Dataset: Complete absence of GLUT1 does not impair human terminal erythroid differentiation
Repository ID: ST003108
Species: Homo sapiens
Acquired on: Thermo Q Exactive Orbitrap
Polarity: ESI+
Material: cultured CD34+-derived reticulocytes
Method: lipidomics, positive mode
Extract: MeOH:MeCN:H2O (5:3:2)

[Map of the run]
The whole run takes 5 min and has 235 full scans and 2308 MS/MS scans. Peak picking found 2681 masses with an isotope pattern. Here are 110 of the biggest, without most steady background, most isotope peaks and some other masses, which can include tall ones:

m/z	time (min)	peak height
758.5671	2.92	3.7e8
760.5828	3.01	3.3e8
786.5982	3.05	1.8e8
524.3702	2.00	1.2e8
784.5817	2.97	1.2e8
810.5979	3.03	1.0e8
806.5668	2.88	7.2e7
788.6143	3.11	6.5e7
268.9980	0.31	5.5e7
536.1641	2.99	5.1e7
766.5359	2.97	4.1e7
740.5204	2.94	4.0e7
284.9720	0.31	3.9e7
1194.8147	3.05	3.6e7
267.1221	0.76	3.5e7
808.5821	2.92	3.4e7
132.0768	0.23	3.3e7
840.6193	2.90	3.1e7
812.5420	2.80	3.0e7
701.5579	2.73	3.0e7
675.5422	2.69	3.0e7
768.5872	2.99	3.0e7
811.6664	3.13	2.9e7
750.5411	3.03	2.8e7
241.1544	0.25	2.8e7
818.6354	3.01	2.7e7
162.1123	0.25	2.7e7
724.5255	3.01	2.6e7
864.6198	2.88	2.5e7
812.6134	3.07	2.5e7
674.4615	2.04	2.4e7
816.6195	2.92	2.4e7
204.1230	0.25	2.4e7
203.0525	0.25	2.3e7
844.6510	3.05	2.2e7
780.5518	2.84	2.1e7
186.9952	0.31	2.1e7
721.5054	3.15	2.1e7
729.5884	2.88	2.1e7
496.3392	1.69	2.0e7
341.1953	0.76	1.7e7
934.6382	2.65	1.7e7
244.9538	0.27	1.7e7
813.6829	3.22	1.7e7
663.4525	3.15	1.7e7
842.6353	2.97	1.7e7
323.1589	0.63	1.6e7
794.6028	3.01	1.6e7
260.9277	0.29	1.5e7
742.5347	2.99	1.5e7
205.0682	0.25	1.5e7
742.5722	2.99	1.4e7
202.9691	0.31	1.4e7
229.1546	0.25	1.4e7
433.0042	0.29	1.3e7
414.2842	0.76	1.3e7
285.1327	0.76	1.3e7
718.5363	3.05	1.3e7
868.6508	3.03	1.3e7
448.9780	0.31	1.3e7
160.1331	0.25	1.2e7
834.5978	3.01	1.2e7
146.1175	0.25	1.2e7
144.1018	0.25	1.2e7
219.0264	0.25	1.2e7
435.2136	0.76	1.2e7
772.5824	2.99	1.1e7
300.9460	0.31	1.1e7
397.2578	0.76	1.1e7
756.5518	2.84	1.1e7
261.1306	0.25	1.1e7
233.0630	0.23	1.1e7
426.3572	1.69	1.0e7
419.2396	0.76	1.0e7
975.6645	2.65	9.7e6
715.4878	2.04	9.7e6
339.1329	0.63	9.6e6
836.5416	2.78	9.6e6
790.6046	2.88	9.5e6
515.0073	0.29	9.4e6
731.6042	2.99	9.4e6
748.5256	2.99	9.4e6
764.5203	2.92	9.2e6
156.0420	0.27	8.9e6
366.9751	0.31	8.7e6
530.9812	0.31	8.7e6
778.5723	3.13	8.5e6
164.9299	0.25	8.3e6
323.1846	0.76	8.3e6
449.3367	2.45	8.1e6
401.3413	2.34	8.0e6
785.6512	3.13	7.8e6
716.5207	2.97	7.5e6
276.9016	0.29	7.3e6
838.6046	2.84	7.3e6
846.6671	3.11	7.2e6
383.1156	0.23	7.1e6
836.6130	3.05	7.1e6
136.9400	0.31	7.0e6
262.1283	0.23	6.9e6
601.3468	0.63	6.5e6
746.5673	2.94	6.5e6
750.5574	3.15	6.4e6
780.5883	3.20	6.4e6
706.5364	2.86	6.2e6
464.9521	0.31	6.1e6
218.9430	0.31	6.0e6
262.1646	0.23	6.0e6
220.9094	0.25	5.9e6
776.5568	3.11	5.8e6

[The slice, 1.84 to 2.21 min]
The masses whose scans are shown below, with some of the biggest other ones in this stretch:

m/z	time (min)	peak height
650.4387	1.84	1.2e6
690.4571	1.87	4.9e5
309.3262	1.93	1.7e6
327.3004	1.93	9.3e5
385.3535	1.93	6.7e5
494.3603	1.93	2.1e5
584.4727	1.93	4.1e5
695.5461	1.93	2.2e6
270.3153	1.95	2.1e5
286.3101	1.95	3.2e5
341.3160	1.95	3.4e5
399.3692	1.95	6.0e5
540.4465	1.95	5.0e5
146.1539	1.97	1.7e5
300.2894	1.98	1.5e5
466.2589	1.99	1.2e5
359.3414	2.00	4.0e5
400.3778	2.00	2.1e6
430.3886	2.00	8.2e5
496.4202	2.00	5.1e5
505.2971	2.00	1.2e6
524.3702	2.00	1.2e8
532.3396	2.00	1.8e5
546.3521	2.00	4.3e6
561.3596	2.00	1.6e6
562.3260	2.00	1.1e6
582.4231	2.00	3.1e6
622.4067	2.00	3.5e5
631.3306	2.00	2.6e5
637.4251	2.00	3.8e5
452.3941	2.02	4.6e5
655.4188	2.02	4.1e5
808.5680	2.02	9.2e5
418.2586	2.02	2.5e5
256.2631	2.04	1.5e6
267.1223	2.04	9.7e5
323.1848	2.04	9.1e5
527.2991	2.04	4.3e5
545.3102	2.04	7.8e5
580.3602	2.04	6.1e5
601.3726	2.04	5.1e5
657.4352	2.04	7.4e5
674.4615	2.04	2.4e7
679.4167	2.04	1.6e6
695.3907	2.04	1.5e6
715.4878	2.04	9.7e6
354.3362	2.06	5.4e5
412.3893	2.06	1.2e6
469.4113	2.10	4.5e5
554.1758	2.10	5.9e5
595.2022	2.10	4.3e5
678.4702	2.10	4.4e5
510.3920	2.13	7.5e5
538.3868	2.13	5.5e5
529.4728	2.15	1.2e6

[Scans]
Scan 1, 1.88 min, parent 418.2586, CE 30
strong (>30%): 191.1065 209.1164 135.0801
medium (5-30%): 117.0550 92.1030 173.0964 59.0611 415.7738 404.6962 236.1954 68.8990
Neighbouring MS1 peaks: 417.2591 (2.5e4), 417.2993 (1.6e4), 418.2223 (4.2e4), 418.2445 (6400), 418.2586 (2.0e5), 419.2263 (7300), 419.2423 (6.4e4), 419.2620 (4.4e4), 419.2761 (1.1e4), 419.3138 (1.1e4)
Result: Composition C24H36NO5+; not identified further. Another ion of the same compound would help confirm this. (p = 0.97).
Annotated peaks: 191.1065 C12H15O2+; 173.0964 C12H13O+; 135.0801 C9H11O+; 117.0550 C5H9O3+

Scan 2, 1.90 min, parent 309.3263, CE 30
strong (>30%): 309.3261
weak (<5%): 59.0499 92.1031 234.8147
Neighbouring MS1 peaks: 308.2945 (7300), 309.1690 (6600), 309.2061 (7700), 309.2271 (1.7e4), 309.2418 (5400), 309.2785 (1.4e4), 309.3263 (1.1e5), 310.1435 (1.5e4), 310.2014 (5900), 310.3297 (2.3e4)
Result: Best ion formula, uncertain: C20H41N2+. Another ion of the same compound would help confirm this.

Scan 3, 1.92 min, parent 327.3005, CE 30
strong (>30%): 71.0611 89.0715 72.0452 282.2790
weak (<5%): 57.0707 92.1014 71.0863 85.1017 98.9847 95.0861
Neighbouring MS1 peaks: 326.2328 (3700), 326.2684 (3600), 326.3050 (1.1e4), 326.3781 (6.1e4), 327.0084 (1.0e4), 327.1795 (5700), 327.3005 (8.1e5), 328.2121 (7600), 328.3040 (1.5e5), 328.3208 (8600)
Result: Likely formula C19H38N2O2 ([M+H]+, ion C19H39N2O2+). (p = 0.94).
Structure candidates for C19H38N2O2 [M+H]+, most likely first: CCCCCCCCCCCCCCCC(=O)NCCNC=O (in silico), p=7%; N-(3-amino-3-oxopropyl)hexadecanamide, CCCCCCCCCCCCCCCC(=O)NCCC(N)=O, p=4%; other, p=89%
Annotated peaks: 282.2790 C18H36NO+ (CH3NO lost); 89.0715 C3H9N2O+; 72.0452 C3H6NO+; 71.0611 C3H7N2+; 57.0707 C4H9+

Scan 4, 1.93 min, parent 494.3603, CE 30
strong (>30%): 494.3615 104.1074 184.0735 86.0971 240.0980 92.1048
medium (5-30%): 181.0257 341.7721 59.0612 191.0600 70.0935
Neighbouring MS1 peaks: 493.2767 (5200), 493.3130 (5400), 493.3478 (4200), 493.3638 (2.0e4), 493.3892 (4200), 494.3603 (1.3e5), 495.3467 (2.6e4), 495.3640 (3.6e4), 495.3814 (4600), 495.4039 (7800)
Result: Likely formula C25H52NO6P ([M+H]+, ion C25H53NO6P+). (p = 0.89).
Annotated peaks: 494.3615 C25H53NO6P+ (precursor); 184.0735 C5H15NO4P+; 181.0257 C5H10O5P+; 104.1074 C5H14NO+; 86.0971 C5H12N+

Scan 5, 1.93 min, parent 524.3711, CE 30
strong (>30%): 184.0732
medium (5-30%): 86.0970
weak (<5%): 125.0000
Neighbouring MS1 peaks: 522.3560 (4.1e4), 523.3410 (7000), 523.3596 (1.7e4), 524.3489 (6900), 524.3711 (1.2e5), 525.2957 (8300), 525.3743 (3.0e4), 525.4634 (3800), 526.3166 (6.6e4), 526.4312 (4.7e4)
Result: Composition C26H55NO7P+; not identified further. (p = 1.00).
Annotated peaks: 184.0732 C5H15NO4P+; 86.0970 C5H12N+

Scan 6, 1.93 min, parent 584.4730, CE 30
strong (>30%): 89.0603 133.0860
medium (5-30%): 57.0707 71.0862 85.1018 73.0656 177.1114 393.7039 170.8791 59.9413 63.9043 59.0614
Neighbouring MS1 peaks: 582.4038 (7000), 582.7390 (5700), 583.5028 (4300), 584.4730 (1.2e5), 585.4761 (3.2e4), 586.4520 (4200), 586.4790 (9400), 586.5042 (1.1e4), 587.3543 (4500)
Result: Tentatively CCCCCCCCCCCCCCOCCOCCOCCOCCOCCOCCOCCOCCO or a related isomer (C30H62O9, [M+NH4]+). (p = 0.59).
Annotated peaks: 133.0860 C6H13O3+; 89.0603 C4H9O2+; 85.1018 C6H13+; 73.0656 C4H9O+; 71.0862 C5H11+; 57.0707 C4H9+

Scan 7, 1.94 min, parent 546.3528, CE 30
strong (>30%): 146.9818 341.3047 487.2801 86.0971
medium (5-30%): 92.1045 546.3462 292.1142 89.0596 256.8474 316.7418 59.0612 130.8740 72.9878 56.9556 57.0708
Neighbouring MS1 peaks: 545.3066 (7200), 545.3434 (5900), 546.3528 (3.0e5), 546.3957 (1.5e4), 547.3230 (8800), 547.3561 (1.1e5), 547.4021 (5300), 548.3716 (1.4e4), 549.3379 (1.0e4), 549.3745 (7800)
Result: Elutes with scan 5, and the two masses fit one molecule, C26H54NO7P, as [M+H]+ there and [M+Na]+ here. The ion is then C26H54NNaO7P+.
Annotated peaks: 487.2801 C23H45NaO7P+ (C3H9N lost); 341.3047 C21H41O3+; 146.9818 C2H5NaO4P+; 86.0971 C5H12N+; 57.0708 C4H9+

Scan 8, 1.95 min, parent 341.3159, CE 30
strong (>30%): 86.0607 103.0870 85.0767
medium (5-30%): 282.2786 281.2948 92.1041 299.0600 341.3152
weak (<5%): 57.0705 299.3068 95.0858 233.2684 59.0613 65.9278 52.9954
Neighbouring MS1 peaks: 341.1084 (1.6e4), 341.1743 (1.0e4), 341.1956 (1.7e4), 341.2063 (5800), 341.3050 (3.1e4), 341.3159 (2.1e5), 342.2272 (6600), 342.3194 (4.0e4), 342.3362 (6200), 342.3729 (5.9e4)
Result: Likely formula C20H40N2O2 ([M+H]+, ion C20H41N2O2+). (p = 0.98).
Structure candidates for C20H40N2O2 [M+H]+, most likely first: CCCCCCCCCCCCCCCC(=O)NCCNC(C)=O (in silico), p=20%; other, p=80%
Annotated peaks: 341.3152 C20H41N2O2+ (precursor); 103.0870 C4H11N2O+; 86.0607 C4H8NO+; 85.0767 C4H9N2+

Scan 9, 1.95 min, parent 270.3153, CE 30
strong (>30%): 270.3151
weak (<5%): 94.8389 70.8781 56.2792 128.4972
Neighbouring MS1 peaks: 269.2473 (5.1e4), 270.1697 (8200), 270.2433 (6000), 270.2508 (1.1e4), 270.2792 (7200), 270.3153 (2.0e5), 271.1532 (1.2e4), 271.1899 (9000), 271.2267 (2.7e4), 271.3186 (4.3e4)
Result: Best ion formula, uncertain: C18H40N+. A better scan would help confirm this.

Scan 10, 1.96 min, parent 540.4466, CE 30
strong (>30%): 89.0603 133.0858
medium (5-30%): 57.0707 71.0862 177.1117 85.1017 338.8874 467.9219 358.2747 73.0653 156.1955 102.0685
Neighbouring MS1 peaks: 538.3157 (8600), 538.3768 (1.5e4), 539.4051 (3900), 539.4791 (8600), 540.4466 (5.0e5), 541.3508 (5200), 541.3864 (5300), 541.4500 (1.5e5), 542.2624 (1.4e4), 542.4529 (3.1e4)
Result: Tentatively CCCCCCCCCCCCCCOCCOCCOCCOCCOCCOCCOCCO or a related isomer (C28H58O8, [M+NH4]+). (p = 0.60).
Annotated peaks: 85.1017 C6H13+; 73.0653 C4H9O+; 71.0862 C5H11+; 57.0707 C4H9+

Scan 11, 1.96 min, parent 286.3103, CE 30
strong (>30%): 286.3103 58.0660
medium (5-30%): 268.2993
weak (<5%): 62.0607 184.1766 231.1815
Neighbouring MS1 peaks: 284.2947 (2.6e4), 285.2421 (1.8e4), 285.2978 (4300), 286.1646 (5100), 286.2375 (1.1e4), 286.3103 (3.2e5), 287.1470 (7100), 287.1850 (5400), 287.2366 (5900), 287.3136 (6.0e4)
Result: Composition C18H40NO+; not identified further. (p = 0.99).
Annotated peaks: 286.3103 C18H40NO+ (precursor); 62.0607 C2H8NO+; 58.0660 C3H8N+

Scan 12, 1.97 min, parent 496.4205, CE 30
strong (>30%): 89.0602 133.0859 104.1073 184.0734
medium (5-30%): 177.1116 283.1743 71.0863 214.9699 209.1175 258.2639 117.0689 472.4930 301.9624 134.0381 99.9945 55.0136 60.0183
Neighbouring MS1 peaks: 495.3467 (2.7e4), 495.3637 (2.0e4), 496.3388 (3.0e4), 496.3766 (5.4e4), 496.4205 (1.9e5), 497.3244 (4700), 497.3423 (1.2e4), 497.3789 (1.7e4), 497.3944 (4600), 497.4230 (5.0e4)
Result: No annotation.

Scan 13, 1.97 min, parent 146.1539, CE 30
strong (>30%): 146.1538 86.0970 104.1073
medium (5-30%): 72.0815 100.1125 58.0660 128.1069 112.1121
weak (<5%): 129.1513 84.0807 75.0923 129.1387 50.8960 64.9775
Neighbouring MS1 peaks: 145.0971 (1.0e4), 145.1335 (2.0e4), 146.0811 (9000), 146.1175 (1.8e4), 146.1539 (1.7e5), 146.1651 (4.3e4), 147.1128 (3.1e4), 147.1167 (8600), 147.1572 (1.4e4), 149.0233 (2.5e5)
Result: Likely formula C8H19NO ([M+H]+, ion C8H20NO+). (p = 0.87).
Structure candidates for C8H19NO [M+H]+, most likely first: N-ethyl-N-propylpropan-1-amine oxide, CCC[N+]([O-])(CC)CCC, p=31%; CCCC[N+](C)([O-])CCC (in silico), p=6%; other, p=63%
Annotated peaks: 146.1538 C8H20NO+ (precursor); 112.1121 C7H14N+; 104.1073 C5H14NO+ (C3H6 lost); 100.1125 C6H14N+ (C2H6O lost); 86.0970 C5H12N+ (C3H8O lost); 84.0807 C5H10N+; 72.0815 C4H10N+ (C4H10O lost); 58.0660 C3H8N+ (C5H12O lost)

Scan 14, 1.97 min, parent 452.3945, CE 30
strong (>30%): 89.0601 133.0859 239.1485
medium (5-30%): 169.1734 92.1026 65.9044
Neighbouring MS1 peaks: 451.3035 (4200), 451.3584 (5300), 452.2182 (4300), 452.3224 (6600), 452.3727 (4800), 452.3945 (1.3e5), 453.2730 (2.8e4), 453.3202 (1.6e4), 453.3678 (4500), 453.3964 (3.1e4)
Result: Likely CCCCCCCCCCCCCCOCCOCCOCCOCCOCCO or a close isomer (C24H50O6, [M+NH4]+). (p = 0.72)

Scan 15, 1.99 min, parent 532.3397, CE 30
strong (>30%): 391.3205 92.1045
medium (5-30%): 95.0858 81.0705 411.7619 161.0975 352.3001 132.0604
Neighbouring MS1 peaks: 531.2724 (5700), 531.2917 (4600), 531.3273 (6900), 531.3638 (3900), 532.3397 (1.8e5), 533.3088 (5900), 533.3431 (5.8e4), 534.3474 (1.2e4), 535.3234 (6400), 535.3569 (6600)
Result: [M+H]+ of LPE 22:3, C27H50NO7P (rule-based lipid annotation).
Annotated peaks: 391.3205 C25H43O3+; 161.0975 C11H13O+; 95.0858 C7H11+; 81.0705 C6H9+

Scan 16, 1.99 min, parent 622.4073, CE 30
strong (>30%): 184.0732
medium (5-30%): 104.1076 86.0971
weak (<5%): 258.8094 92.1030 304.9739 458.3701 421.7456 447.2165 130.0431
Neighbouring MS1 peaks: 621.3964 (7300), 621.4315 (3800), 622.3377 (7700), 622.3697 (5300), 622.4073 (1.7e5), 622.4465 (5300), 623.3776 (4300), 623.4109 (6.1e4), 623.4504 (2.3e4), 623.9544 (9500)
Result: Composition C31H61NO9P+; not identified further. (p = 0.99).
Annotated peaks: 184.0732 C5H15NO4P+; 104.1076 C5H14NO+; 86.0971 C5H12N+

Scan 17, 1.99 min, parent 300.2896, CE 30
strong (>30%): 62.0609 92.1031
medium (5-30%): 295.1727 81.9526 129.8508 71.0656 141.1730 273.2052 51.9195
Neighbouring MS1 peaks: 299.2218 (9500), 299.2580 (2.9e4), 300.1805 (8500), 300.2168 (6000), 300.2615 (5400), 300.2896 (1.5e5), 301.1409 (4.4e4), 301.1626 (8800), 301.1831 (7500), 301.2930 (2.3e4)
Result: N-acylethanolamine; NAE 16:0; C18H37NO2; [M+H]+.
Annotated peaks: 62.0609 C2H8NO+

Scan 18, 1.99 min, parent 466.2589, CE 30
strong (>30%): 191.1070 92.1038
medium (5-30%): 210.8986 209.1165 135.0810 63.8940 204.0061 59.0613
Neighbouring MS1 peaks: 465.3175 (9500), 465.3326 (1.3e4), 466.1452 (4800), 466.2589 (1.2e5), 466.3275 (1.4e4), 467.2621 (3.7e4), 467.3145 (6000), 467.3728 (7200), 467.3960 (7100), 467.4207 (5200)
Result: Likely formula C28H32O5 ([M+NH4]+, ion C28H36NO5+). A better scan would help confirm this. (p = 0.87).
Structure candidates for C28H32O5 [M+NH4]+, most likely first: CC(C)(c1ccc(OCC(O)COCc2ccccc2)cc1)c1ccc(OCC2CO2)cc1 (in silico), p=16%; other, p=84%
Annotated peaks: 191.1070 C12H15O2+; 135.0810 C9H11O+

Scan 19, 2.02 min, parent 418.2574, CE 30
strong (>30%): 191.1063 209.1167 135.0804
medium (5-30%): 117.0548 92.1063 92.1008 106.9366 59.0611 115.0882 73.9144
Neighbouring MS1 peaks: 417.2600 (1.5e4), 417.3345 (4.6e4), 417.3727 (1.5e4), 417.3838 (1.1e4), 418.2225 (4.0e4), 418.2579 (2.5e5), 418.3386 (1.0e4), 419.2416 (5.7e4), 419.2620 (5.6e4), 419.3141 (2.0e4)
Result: No annotation.

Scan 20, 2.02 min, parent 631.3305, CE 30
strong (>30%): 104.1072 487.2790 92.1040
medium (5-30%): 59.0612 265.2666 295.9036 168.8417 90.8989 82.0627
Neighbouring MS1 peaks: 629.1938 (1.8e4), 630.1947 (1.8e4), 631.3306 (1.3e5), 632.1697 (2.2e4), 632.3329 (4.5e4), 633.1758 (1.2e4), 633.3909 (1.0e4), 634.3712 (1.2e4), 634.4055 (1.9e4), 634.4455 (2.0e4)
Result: No confident match or formula.

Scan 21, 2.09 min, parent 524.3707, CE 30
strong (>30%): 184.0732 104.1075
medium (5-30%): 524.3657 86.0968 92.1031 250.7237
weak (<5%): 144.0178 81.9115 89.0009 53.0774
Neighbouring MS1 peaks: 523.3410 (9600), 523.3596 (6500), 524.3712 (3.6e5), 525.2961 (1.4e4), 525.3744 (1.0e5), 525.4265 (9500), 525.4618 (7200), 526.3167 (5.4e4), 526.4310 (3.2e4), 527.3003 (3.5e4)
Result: Appears at about the same time as scan 7, and the two masses fit one molecule, C26H54NO7P, as [M+Na]+ there and [M+H]+ here. lysophosphatidylcholine; LPC 18:0; C26H54NO7P; [M+H]+.
Annotated peaks: 184.0732 C5H15NO4P+; 104.1075 C5H14NO+; 86.0968 C5H12N+

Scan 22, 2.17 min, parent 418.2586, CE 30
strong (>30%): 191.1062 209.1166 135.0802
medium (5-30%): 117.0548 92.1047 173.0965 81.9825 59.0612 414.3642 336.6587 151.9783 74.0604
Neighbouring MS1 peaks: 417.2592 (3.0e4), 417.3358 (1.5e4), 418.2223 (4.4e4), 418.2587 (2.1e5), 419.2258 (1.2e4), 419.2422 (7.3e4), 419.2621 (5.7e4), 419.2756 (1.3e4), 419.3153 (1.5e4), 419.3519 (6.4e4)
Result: Composition C24H36NO5+; not identified further. Another ion of the same compound would help confirm this.

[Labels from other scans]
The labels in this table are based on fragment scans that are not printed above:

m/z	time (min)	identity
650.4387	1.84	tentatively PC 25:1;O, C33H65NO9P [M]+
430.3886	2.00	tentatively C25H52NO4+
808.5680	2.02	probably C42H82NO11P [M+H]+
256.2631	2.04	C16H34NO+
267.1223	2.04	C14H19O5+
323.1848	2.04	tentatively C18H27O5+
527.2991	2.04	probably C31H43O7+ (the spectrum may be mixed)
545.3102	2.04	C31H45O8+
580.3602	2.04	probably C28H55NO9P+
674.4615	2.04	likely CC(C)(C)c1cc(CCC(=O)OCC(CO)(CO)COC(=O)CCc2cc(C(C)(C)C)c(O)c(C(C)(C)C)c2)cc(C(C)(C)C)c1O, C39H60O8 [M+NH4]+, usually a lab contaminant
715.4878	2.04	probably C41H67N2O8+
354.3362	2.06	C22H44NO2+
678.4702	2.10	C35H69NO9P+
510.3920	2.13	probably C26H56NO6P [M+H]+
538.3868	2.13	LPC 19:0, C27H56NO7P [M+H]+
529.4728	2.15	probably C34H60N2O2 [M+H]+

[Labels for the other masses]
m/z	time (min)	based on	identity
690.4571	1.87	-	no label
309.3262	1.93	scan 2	tentatively C20H41N2+
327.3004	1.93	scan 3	probably C19H38N2O2 [M+H]+
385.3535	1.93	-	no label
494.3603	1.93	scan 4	probably C25H52NO6P [M+H]+
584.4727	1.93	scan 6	tentatively CCCCCCCCCCCCCCOCCOCCOCCOCCOCCOCCOCCOCCO or an isomer, C30H62O9 [M+NH4]+, usually a lab contaminant
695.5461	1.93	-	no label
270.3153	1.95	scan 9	tentatively C18H40N+
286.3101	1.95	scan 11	C18H40NO+
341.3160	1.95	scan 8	probably C20H40N2O2 [M+H]+
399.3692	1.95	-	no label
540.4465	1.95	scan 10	tentatively CCCCCCCCCCCCCCOCCOCCOCCOCCOCCOCCOCCO or an isomer, C28H58O8 [M+NH4]+, usually a lab contaminant
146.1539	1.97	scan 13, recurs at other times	probably C8H19NO [M+H]+ (perhaps background, or a peak's tail)
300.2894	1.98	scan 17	NAE 16:0, C18H37NO2 [M+H]+
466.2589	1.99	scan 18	probably C28H32O5 [M+NH4]+
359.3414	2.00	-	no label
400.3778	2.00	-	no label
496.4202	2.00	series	likely an ethoxylated polymer, in a series with steps of C2H4O
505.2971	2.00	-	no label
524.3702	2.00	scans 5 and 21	LPC 18:0, C26H54NO7P [M+H]+
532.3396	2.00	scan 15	LPE 22:3, C27H50NO7P [M+H]+
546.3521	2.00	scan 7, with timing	probably [M+Na]+ of the molecule that gives 524.3702 (LPC 18:0)
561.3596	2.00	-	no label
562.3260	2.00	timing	probably [M+K]+ of the molecule that gives 524.3702 (LPC 18:0)
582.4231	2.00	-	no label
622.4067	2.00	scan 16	C31H61NO9P+
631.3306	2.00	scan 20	no label
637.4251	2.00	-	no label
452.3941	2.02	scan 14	likely CCCCCCCCCCCCCCOCCOCCOCCOCCOCCO or an isomer, C24H50O6 [M+NH4]+, usually a lab contaminant
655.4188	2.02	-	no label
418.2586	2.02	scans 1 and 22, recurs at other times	probably C24H36NO5+ (perhaps background, or a peak's tail)
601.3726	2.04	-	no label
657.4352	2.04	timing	probably [M+H]+ of the molecule that gives 674.4615 (C39H60O8), usually a lab contaminant
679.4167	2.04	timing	probably [M+Na]+ of the molecule that gives 674.4615 (C39H60O8), usually a lab contaminant
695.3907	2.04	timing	probably [M+K]+ of the molecule that gives 674.4615 (C39H60O8), usually a lab contaminant
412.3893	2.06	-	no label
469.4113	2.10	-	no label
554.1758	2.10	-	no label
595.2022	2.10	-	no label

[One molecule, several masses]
- At 2.00 min, 3 masses probably come from one molecule, LPC 18:0 (C26H54NO7P): 524.3702 [M+H]+, 546.3521 [M+Na]+ and 562.3260 [M+K]+.
- At 2.04 min, 4 masses probably come from one molecule, likely CC(C)(C)c1cc(CCC(=O)OCC(CO)(CO)COC(=O)CCc2cc(C(C)(C)C)c(O)c(C(C)(C)C)c2)cc(C(C)(C)C)c1O (C39H60O8), usually a lab contaminant: 674.4615 [M+NH4]+, 657.4352 [M+H]+, 679.4167 [M+Na]+ and 695.3907 [M+K]+.